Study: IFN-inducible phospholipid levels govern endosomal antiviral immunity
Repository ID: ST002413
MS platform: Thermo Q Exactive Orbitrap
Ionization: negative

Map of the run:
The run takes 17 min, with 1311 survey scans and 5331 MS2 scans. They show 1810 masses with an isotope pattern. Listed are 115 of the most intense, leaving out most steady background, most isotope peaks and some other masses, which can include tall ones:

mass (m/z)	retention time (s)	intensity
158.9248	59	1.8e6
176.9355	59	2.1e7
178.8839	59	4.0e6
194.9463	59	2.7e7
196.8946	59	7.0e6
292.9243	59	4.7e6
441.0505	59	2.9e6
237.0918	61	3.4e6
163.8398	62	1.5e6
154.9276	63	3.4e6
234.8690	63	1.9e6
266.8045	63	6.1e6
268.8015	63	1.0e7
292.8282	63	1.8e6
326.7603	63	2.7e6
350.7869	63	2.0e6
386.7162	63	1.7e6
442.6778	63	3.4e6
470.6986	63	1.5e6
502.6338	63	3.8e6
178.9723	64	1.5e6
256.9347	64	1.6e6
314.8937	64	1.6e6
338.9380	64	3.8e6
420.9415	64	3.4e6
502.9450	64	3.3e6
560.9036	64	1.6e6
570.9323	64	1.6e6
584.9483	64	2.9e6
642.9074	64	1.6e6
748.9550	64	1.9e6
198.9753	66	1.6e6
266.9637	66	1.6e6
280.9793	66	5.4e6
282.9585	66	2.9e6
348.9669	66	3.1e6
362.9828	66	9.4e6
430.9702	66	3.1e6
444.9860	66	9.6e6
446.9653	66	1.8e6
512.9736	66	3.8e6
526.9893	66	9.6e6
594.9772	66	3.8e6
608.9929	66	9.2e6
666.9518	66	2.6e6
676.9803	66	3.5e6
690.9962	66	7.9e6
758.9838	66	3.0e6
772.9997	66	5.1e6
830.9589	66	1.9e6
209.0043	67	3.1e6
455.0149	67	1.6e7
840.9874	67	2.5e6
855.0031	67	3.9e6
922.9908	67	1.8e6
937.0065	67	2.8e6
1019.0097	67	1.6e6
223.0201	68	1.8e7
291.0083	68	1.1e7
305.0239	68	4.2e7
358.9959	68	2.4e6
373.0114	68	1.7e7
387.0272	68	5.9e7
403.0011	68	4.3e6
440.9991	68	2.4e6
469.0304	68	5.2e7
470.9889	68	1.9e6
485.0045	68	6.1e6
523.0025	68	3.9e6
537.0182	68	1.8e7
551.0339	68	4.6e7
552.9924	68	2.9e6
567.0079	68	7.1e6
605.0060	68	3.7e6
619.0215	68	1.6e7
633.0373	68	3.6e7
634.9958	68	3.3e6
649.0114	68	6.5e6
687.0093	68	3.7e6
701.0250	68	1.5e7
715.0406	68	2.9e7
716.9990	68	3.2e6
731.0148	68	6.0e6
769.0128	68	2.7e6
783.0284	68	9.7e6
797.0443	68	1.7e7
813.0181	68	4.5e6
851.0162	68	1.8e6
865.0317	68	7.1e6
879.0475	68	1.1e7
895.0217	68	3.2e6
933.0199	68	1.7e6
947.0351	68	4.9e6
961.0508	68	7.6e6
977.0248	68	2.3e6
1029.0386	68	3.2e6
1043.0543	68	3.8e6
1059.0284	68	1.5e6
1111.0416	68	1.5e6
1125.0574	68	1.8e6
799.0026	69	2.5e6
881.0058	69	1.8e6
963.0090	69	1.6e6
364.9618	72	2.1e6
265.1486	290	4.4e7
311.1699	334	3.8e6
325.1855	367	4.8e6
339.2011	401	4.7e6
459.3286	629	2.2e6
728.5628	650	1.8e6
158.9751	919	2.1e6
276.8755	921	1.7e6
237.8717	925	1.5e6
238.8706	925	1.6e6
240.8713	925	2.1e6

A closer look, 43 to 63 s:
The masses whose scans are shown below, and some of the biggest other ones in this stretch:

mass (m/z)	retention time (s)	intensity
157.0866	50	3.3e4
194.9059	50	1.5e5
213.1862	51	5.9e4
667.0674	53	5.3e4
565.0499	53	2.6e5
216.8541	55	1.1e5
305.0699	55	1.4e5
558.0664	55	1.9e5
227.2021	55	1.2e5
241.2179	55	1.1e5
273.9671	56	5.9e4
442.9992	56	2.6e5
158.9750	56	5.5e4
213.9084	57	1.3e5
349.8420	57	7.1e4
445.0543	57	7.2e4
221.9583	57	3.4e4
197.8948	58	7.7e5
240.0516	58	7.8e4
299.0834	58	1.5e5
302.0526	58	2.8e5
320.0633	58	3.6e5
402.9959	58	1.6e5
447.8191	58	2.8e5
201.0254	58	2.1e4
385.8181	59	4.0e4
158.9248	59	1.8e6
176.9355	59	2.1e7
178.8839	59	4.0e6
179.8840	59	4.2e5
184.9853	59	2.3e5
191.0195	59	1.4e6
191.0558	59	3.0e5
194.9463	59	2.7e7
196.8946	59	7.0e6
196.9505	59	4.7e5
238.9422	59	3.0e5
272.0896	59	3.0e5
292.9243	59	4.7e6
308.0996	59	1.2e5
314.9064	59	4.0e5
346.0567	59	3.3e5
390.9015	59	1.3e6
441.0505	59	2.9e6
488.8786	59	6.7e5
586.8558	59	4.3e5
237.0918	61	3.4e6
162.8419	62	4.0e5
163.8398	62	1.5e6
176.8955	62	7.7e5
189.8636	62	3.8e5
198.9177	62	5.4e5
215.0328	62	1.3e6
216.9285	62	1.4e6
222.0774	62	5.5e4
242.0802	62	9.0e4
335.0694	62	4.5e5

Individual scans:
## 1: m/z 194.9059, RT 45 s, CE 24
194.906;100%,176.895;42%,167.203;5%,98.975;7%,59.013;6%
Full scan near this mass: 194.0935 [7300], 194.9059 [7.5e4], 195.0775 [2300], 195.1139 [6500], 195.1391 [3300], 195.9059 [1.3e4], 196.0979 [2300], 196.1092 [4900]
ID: Reads as inorganic or metal-containing ion.

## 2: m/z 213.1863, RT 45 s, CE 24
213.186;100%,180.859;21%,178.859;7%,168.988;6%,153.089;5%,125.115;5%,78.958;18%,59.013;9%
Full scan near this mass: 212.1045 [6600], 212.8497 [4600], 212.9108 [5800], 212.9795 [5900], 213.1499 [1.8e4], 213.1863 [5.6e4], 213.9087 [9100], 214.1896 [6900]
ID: Ion formula probably C13H25O2-. This scan alone may not settle the call.

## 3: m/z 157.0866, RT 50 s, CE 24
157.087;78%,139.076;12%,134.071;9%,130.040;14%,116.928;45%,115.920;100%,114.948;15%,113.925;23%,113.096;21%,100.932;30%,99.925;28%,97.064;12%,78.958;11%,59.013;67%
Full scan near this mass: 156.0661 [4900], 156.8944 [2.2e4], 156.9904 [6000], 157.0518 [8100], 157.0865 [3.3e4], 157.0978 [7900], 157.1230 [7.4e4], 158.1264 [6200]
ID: Not annotated. The spectrum may be mixed.

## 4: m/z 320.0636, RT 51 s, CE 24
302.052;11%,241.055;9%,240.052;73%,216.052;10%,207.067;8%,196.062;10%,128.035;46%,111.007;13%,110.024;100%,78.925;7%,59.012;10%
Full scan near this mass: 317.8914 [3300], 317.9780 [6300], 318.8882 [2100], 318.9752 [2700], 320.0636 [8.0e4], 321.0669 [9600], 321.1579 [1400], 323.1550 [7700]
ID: Neutral losses: H2O to 302.052. Ion formula probably C11H14NO10-. Another ion of the same compound would help confirm this.

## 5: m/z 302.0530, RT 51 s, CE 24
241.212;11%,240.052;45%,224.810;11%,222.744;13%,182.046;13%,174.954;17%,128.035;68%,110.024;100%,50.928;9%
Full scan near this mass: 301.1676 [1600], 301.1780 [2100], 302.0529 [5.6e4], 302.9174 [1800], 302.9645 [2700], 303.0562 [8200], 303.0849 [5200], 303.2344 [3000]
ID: Elutes with scan 4, which has this ion among its fragments, so it may be a piece broken off in the ion source. Without that clue: Ion formula C11H12NO9-; adduct and structure open. This scan alone may not settle the call.

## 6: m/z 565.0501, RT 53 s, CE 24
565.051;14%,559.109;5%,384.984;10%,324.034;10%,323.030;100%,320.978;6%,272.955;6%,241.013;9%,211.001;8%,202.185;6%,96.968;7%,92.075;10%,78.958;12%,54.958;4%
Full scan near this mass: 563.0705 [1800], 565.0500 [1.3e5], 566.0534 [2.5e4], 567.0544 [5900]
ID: Fragment formulas: 384.984 C9H11N2O11P2-, 323.030 C9H12N2O9P-, 241.013 C6H10O8P-. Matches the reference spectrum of Uridine diphosphate glucose. Formula C15H24N2O17P2, ion [M-H]-, structure O=c1ccn(C2OC(COP(=O)(O)OP(=O)(O)OC3OC(CO)C(O)C(O)C3O)C(O)C2O)c(=O)[nH]1. A positional isomer or stereoisomer could give the same spectrum.

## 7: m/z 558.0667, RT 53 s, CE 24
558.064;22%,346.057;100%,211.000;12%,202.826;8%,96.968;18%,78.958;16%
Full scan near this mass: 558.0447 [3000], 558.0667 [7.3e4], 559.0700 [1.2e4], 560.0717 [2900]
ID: Ion C15H22N5O14P2-, likely [M-H]- of C15H23N5O14P2; structure open. Class: Purine nucleotides.
Ranked candidates for C15H23N5O14P2 [M-H]-: Adenosine 5'-diphosphoribose, Nc1ncnc2c1ncn2C1OC(COP(=O)(O)OP(=O)(O)OCC2OC(O)C(O)C2O)C(O)C1O (19%) | ribofuranosyl-ADP, Nc1ncnc2c1ncn2C1OC(COP(=O)(O)OP(=O)(O)OC2OC(CO)C(O)C2O)C(O)C1O (3%) | 1-(5-phospho-ribosyl)-5'-AMP, N=c1c2ncn(C3OC(COP(=O)(O)O)C(O)C3O)c2ncn1C1OC(COP(=O)(O)O)C(O)C1O (3%) | none of these (75%)

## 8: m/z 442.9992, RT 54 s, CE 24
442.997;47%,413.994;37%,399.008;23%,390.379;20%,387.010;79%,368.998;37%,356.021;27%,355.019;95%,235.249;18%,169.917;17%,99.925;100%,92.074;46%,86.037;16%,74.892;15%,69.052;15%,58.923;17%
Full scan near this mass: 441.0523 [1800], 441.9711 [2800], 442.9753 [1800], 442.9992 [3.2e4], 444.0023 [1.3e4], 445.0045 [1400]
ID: Neutral losses: CO2 to 399.008, C2H2O3 to 368.998.

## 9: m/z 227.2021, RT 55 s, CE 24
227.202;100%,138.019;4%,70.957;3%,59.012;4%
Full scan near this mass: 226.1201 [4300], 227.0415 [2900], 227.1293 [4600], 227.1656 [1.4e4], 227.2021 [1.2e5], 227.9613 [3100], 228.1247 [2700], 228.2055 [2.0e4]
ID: Ion formula probably C14H27O2-. This scan alone may not settle the call.

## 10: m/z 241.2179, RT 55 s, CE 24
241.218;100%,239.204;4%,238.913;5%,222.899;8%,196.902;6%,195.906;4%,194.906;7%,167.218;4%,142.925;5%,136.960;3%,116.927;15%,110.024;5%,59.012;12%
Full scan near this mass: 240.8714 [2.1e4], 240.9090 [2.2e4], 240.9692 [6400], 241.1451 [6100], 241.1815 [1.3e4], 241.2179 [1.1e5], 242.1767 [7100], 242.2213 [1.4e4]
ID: Ion formula probably C15H29O2-. This scan alone may not settle the call.

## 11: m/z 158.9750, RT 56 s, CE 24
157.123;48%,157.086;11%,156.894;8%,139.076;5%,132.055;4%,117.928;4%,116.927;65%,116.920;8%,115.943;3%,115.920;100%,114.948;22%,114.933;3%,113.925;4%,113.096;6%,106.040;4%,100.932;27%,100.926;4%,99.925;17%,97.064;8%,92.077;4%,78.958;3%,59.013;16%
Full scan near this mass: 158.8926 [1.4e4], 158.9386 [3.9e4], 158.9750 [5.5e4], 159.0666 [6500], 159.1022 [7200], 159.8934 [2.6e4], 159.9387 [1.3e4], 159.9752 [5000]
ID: Reads as inorganic or metal-containing ion. The spectrum may be mixed.

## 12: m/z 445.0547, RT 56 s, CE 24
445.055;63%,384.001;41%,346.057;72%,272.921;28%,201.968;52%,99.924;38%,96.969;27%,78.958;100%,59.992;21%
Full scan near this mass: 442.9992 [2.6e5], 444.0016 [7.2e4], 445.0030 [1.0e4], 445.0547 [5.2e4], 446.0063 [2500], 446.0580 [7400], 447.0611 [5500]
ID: Assigned ions: 384.001 C9H12N3O10P2-, 272.921 C4H3O10P2-, 201.968 C2H6NO6P2-. Ion formula C11H19N4O11P2-; adduct and structure open.

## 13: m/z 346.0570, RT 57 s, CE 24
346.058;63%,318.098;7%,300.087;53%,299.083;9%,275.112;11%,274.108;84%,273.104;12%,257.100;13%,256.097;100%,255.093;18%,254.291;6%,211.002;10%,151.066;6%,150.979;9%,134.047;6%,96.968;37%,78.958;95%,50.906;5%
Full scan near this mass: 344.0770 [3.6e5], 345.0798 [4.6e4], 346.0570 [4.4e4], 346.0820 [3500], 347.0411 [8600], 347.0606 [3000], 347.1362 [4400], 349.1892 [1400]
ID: Ion formula C10H13N5O7P-; adduct and structure open. Much of the strong signal is not assigned to this ion.

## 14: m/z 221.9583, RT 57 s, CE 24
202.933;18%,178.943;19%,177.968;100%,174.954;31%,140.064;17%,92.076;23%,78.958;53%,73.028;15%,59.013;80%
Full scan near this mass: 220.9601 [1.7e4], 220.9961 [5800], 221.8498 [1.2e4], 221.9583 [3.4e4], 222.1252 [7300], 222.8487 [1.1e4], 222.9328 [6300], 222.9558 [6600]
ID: Reads as inorganic or metal-containing ion.

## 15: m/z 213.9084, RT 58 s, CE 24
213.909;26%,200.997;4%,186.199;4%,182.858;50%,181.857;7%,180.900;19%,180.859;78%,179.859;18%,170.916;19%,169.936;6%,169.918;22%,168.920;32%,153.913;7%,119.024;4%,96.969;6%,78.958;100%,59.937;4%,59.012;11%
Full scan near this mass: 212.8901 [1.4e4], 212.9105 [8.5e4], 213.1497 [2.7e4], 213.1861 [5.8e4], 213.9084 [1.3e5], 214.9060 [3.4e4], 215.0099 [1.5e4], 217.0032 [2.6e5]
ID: Reads as inorganic or metal-containing ion.

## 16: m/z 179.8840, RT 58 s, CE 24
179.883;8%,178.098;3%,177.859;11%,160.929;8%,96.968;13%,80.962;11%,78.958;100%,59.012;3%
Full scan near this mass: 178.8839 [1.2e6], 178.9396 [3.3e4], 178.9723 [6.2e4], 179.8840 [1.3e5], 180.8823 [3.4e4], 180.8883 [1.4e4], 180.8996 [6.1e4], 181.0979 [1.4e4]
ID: Reads as inorganic or metal-containing ion.

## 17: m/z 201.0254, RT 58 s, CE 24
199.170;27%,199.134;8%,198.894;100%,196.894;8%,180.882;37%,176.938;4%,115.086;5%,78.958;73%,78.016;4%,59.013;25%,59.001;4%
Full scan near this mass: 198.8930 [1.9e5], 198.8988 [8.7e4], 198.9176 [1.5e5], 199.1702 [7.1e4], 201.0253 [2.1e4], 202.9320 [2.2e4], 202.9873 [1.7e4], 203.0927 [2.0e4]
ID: Reads as inorganic or metal-containing ion.

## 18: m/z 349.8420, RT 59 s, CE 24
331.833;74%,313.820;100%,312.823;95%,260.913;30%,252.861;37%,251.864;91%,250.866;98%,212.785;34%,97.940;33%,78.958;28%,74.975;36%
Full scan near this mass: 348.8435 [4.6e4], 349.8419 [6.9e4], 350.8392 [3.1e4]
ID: Reads as inorganic or metal-containing ion.

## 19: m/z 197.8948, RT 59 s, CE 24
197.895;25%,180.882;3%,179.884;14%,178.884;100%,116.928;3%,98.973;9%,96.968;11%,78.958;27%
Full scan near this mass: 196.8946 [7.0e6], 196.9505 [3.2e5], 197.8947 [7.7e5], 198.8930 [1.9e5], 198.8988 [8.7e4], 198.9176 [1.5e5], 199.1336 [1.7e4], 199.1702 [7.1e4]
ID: Reads as inorganic or metal-containing ion.

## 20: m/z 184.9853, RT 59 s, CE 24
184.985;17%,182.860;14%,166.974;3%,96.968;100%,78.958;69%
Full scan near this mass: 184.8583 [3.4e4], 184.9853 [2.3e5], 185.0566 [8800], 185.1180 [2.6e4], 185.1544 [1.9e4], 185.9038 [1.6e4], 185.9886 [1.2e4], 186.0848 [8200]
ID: Reads as inorganic or metal-containing ion.

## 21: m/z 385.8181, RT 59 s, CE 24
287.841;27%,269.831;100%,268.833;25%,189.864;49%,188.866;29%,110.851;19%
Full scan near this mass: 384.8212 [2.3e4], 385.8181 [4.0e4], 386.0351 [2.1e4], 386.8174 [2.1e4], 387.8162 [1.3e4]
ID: Reads as inorganic or metal-containing ion.

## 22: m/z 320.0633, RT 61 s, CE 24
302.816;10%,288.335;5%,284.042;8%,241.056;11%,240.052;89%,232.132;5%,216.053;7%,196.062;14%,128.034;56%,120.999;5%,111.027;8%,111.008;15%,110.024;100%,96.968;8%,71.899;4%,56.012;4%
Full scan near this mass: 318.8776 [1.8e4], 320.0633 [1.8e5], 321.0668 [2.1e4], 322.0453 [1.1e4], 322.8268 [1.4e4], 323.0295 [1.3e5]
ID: Ion formula probably C11H14NO10-. Another ion of the same compound would help confirm this.

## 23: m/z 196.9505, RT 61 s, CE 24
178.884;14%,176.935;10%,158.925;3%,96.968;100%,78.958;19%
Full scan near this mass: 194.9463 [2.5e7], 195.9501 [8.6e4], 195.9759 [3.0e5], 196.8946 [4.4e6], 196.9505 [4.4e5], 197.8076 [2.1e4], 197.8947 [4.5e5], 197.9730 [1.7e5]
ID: Reads as inorganic or metal-containing ion. The spectrum may be mixed.

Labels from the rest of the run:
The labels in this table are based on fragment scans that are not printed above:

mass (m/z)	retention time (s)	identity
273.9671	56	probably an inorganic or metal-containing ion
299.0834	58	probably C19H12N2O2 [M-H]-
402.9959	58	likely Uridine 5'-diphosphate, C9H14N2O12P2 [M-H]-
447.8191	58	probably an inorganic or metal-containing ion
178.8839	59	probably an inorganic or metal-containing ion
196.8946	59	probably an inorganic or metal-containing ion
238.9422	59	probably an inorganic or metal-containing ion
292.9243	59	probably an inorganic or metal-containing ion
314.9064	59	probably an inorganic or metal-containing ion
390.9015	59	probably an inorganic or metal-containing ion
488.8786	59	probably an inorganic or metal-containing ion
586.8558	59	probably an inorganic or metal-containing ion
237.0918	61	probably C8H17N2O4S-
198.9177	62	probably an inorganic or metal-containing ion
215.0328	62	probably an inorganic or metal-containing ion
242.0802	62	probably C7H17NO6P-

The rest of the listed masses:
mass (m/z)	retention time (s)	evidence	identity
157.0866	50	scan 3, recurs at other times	not assigned (perhaps background, or a peak's tail)
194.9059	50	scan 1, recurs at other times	probably an inorganic or metal-containing ion (perhaps background, or a peak's tail)
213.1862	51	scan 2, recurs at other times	tentatively C13H25O2- (perhaps background, or a peak's tail)
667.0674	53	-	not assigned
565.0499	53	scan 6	putatively Uridine diphosphate glucose or an isomer, C15H24N2O17P2 [M-H]-
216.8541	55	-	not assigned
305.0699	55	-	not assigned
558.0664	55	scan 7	probably C15H23N5O14P2 [M-H]-
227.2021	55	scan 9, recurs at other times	tentatively C14H27O2- (perhaps background, or a peak's tail)
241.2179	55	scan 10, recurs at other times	tentatively C15H29O2- (perhaps background, or a peak's tail)
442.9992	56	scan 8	not assigned
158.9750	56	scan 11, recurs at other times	probably an inorganic or metal-containing ion (perhaps background, or a peak's tail)
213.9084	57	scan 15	probably an inorganic or metal-containing ion
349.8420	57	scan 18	probably an inorganic or metal-containing ion
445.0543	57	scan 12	probably C11H19N4O11P2-
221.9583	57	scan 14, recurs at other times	probably an inorganic or metal-containing ion (perhaps background, or a peak's tail)
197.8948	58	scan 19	probably an inorganic or metal-containing ion
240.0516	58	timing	probably an in-source fragment of the molecule that gives 320.0633 (tentatively C11H14NO10-)
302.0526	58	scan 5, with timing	C11H12NO9-, probably an in-source fragment of the molecule that gives 320.0633 (tentatively C11H14NO10-)
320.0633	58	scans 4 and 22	tentatively C11H14NO10-
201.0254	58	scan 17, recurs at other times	probably an inorganic or metal-containing ion (perhaps background, or a peak's tail)
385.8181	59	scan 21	probably an inorganic or metal-containing ion
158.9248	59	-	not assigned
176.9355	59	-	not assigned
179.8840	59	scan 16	probably an inorganic or metal-containing ion
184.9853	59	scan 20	probably an inorganic or metal-containing ion
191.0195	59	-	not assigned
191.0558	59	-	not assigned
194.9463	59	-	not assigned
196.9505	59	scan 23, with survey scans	probably an isotope peak of 194.9463
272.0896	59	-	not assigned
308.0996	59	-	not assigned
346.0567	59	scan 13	probably C10H13N5O7P- (the spectrum may be mixed)
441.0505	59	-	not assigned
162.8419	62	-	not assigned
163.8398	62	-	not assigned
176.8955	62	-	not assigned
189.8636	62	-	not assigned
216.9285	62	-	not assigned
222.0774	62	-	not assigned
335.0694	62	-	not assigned